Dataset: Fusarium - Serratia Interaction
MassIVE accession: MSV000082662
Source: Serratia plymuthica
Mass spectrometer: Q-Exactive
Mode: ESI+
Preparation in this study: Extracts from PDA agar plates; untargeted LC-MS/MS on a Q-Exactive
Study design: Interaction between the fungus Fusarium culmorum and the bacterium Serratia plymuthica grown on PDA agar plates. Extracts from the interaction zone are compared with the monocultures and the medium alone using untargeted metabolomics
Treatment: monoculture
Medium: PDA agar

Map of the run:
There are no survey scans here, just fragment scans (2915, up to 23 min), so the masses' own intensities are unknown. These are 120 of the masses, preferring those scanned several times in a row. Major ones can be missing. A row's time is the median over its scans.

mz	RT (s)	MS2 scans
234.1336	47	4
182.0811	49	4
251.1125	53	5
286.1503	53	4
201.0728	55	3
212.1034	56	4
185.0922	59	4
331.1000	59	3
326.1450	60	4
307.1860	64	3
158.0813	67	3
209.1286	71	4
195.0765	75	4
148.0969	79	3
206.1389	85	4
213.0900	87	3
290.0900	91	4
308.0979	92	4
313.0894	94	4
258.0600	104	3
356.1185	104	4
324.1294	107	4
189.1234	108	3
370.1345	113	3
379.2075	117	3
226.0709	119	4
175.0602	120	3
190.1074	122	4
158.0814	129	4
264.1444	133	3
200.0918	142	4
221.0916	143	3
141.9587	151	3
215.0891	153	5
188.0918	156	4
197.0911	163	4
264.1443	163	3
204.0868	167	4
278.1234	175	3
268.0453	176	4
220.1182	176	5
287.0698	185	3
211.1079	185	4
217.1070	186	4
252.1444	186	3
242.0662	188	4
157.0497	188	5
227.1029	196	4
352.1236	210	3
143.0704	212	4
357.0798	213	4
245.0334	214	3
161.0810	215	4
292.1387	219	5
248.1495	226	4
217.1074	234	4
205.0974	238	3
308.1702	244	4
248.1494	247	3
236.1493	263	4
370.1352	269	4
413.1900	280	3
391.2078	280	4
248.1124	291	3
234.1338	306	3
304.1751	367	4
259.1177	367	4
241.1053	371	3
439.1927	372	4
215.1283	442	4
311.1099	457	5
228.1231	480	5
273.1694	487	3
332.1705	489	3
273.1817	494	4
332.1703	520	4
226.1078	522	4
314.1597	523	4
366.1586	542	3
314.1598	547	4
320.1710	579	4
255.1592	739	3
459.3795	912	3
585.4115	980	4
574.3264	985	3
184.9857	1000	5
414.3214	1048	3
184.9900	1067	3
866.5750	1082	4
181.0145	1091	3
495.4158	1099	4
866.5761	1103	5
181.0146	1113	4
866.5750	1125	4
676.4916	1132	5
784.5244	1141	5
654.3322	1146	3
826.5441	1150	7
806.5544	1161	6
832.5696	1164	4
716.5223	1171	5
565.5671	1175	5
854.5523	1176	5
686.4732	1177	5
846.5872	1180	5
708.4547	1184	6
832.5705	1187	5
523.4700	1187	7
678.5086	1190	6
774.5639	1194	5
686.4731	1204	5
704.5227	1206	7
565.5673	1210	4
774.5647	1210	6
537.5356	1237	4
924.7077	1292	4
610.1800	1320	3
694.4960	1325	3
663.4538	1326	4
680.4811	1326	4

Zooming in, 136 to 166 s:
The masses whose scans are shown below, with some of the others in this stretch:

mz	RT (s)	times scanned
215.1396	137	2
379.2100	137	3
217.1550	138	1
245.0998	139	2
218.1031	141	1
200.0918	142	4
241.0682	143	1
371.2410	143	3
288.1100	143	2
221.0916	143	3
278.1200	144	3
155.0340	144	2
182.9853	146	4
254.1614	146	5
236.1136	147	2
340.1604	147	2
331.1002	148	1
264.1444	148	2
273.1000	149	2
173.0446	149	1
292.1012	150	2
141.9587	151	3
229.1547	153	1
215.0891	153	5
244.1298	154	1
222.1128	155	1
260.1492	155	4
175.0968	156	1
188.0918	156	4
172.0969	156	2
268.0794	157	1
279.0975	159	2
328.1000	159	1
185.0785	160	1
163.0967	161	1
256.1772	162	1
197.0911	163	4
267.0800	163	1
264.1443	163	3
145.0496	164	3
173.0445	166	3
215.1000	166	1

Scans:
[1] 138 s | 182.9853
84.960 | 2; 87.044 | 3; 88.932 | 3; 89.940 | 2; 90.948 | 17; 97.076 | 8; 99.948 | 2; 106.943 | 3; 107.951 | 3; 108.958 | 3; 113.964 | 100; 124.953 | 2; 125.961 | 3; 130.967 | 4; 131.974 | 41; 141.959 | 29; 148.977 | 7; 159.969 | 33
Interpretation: Likely inorganic or metal-containing ion.

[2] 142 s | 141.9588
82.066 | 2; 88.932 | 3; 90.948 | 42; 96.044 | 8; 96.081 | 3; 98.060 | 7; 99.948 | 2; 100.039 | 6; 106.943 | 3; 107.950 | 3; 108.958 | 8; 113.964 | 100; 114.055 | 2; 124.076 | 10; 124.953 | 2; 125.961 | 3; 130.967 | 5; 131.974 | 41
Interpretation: Likely iron adduct ion: FeC3H4NO2+.

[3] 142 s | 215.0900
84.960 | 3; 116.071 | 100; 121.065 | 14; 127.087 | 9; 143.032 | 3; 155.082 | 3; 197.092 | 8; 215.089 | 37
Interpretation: Fragments with one fitting formula: 121.065 C8H9O+.

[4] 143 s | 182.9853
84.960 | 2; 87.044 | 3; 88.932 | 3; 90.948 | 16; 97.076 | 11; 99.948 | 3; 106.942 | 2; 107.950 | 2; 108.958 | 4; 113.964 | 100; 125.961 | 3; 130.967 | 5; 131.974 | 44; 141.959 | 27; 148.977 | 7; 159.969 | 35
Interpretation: Likely inorganic or metal-containing ion.

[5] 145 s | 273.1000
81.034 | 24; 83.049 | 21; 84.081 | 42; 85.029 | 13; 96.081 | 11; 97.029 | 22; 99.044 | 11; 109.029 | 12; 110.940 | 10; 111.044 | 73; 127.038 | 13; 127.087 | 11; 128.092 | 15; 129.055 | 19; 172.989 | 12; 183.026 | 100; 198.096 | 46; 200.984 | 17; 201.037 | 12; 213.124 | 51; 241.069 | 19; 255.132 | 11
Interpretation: Fragments with one fitting formula: 127.087 C6H11N2O+, 111.044 C6H7O2+, 109.029 C6H5O2+, 97.029 C5H5O2+, 96.081 C6H10N+, 85.029 C4H5O2+, 84.081 C5H10N+, 83.049 C5H7O+, 81.034 C5H5O+.

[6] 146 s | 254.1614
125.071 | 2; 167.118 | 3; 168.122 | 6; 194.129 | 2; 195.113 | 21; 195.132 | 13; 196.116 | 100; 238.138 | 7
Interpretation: Ion formula C11H20N5O2+; adduct and structure open. A better scan would help confirm this. Some main peaks are unassigned, so the spectrum may be mixed.

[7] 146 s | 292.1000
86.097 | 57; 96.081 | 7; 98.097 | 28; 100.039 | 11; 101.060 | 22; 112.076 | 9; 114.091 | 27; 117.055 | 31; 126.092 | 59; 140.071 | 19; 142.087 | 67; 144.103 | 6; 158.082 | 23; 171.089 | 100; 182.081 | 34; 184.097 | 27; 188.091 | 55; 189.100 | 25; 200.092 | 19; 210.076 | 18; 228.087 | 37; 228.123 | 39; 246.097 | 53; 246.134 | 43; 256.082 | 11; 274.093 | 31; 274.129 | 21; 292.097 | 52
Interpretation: Ranked ion formulas (unconfirmed): C15H18NO3S+, score 0.45; C9H19NNaO8+, score 0.36. Fragments with one fitting formula: 142.087 C7H12NO2+, 140.071 C7H10NO2+, 126.092 C7H12NO+, 117.055 C5H9O3+, 101.060 C5H9O2+, 100.039 C4H6NO2+, 98.097 C6H12N+, 96.081 C6H10N+, 86.097 C5H12N+.

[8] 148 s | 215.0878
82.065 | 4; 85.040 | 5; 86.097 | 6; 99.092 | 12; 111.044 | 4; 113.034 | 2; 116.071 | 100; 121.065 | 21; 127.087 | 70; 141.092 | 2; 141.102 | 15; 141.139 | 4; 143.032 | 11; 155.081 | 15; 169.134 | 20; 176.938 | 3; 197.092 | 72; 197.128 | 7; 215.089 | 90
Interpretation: No confident match or formula.

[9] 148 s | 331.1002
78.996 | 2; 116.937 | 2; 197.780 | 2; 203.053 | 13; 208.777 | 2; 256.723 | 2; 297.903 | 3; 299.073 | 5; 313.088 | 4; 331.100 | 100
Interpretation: Losses from the precursor: CH4O to 299.073.

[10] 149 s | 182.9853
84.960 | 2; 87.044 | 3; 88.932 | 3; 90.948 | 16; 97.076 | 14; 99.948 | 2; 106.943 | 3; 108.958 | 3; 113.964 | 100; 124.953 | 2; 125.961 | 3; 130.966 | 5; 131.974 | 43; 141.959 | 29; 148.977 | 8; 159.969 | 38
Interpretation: Likely inorganic or metal-containing ion.

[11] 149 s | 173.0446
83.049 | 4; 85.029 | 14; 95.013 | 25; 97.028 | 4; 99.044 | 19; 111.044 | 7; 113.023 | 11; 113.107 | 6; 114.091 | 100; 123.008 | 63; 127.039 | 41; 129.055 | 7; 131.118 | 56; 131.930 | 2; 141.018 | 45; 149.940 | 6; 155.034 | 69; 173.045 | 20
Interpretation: Likely formula C7H8O5 ([M+H]+, ion C7H9O5+).
Peaks: 83.049 = C5H7O+ (C2H2O4 lost); 85.029 = C4H5O2+ (C3H4O3 lost); 95.013 = C5H3O2+ (C2H6O3 lost); 99.044 = C5H7O2+ (C2H2O3 lost); 111.044 = C6H7O2+ (CH2O3 lost); 113.023 = C5H5O3+ (C2H4O2 lost); 127.039 = C6H7O3+ (CH2O2 lost); 129.055 = C6H9O3+ (CO2 lost); 141.018 = C6H5O4+ (CH4O lost); 155.034 = C7H7O4+ (H2O lost); 173.045 = C7H9O5+ (precursor)
Possible structures for C7H8O5 [M+H]+ (probability): COC(C=CC(=O)O)=CC(=O)O (in silico): 0.15; methyl 2-(hydroxymethyl)-5-oxo-2H-furan-3-carboxylate, COC(=O)C1=CC(=O)OC1CO: 0.04; something else: 0.81

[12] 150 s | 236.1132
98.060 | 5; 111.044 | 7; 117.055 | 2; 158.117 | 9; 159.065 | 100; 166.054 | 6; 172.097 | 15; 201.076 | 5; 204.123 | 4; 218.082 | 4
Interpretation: Likely triacetin, CC(=O)OCC(COC(C)=O)OC(C)=O (C9H14O6, [M+NH4]+).
Peaks: 111.044 = C6H7O2+; 158.117 = C8H16NO2+ (CH2O4 lost); 159.065 = C7H11O4+ (C2H7NO2 lost); 172.097 = C8H14NO3+ (CH2O2 + H2O lost); 201.076 = C9H13O5+ (H2O + NH3 lost)
Possible structures for C9H14O6 [M+NH4]+ (probability): triacetin, CC(=O)OCC(COC(C)=O)OC(C)=O: 0.76; 1,1-diacetyloxypropan-2-yl acetate, CC(=O)OC(C)C(OC(C)=O)OC(C)=O: 0.04; something else: 0.20

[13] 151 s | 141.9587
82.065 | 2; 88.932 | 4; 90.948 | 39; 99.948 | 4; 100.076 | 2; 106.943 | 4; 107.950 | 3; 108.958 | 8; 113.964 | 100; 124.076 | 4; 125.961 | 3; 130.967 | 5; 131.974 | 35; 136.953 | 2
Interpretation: Likely inorganic or metal-containing ion.

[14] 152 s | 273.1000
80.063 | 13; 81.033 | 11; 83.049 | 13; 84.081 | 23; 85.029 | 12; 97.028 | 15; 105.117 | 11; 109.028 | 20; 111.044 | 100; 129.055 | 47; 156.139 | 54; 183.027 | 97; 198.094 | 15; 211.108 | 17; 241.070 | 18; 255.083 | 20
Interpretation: Fragments with one fitting formula: 156.139 C9H18NO+, 85.029 C4H5O2+, 84.081 C5H10N+, 83.049 C5H7O+.

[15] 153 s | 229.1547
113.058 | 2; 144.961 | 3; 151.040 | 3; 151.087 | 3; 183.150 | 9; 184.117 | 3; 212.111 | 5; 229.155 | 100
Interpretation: Best ion formula, uncertain: C11H21N2O3+.

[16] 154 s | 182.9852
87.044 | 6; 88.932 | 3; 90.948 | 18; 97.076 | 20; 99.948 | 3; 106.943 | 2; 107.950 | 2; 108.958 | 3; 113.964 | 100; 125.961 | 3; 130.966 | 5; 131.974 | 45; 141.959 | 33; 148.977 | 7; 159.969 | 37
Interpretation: Likely inorganic or metal-containing ion.

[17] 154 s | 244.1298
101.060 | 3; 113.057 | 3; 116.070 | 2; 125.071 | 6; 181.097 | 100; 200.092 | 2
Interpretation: Best ion formula, uncertain: C10H18N3O4+.
Peaks: 125.071 = C6H9N2O+ (C4H9NO3 lost); 181.097 = C9H13N2O2+ (CH5NO2 lost)

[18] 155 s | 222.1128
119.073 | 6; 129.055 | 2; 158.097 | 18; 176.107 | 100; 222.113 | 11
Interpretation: Tentatively 2-(2-oxopropylamino)-3-phenylpropanoic acid, CC(=O)CNC(Cc1ccccc1)C(=O)O (C12H15NO3, [M+H]+).
Peaks: 158.097 = C11H12N+ (CH2O2 + H2O lost); 176.107 = C11H14NO+ (CH2O2 lost); 222.113 = C12H16NO3+ (precursor)
Possible structures for C12H15NO3 [M+H]+ (probability): 2-(2-oxopropylamino)-3-phenylpropanoic acid, CC(=O)CNC(Cc1ccccc1)C(=O)O: 0.55; something else: 0.45

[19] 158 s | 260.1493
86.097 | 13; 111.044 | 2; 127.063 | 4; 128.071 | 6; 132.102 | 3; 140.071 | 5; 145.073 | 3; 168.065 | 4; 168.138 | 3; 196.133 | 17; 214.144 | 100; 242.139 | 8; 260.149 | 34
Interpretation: Likely formula C12H21NO5 ([M+H]+, ion C12H22NO5+). Class: Carboxylic acids and derivatives.
Peaks: 86.097 = C5H12N+ (C7H10O5 lost); 128.071 = C6H10NO2+ (C6H12O3 lost); 140.071 = C7H10NO2+ (C5H12O3 lost); 196.133 = C11H18NO2+ (CH2O2 + H2O lost); 214.144 = C11H20NO3+ (CH2O2 lost); 242.139 = C12H20NO4+ (H2O lost); 260.149 = C12H22NO5+ (precursor)

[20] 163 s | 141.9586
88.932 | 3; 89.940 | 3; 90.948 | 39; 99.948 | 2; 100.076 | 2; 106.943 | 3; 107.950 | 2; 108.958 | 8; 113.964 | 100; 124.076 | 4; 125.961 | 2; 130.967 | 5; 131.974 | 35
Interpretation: Likely inorganic or metal-containing ion.

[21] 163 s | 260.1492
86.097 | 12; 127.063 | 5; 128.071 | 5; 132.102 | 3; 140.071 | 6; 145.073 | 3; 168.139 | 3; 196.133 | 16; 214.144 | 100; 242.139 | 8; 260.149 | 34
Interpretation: Likely formula C12H21NO5 ([M+H]+, ion C12H22NO5+). Class: Carboxylic acids and derivatives.
Peaks: 86.097 = C5H12N+ (C7H10O5 lost); 128.071 = C6H10NO2+ (C6H12O3 lost); 140.071 = C7H10NO2+ (C5H12O3 lost); 196.133 = C11H18NO2+ (CH2O2 + H2O lost); 214.144 = C11H20NO3+ (CH2O2 lost); 242.139 = C12H20NO4+ (H2O lost); 260.149 = C12H22NO5+ (precursor)

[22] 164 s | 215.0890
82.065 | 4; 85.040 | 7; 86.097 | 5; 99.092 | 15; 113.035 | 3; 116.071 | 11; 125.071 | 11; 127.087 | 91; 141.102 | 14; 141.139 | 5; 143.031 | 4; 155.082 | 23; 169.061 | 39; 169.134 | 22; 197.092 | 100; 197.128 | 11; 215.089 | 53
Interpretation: Best ion formula, uncertain: C8H16NaO5+. Another ion of the same compound would help confirm this. Some main peaks are unassigned, so the spectrum may be mixed.

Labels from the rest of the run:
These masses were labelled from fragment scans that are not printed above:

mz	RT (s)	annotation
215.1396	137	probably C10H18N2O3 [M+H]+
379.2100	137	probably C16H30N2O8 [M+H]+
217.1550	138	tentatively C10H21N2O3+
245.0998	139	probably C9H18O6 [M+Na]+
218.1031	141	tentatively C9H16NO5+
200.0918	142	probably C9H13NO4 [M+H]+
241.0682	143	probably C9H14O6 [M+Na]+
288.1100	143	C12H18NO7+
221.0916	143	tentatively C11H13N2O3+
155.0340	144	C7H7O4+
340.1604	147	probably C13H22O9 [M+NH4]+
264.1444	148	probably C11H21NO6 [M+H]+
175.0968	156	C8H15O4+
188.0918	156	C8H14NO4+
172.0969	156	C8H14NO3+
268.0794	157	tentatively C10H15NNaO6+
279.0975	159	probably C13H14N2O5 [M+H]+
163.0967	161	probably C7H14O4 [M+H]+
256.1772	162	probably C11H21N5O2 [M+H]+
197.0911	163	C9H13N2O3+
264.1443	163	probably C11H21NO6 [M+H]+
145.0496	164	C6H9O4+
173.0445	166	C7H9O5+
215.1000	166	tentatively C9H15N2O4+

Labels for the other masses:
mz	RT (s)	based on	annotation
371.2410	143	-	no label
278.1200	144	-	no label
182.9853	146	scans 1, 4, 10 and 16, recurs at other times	probably an inorganic or metal-containing ion (perhaps background, or a peak's tail)
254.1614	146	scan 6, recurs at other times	probably C11H20N5O2+ (the spectrum may be mixed) (perhaps background, or a peak's tail)
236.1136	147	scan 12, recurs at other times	likely triacetin, C9H14O6 [M+NH4]+ (perhaps background, or a peak's tail)
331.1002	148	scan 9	no label
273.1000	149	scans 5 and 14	no label
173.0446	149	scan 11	probably C7H8O5 [M+H]+
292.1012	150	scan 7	no label
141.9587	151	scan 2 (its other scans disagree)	probably an iron adduct ion
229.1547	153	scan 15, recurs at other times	tentatively C11H21N2O3+ (perhaps background, or a peak's tail)
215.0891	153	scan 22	tentatively C8H16NaO5+ (the spectrum may be mixed)
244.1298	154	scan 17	tentatively C10H18N3O4+
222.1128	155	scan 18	tentatively 2-(2-oxopropylamino)-3-phenylpropanoic acid, C12H15NO3 [M+H]+
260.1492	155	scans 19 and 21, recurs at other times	probably C12H21NO5 [M+H]+ (perhaps background, or a peak's tail)
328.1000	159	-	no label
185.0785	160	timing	probably [M+Na]+ of the molecule that gives 163.0967 (C7H14O4)
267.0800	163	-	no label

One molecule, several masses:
- At 161 s, 2 masses probably come from one molecule, C7H14O4: 163.0967 [M+H]+ and 185.0785 [M+Na]+.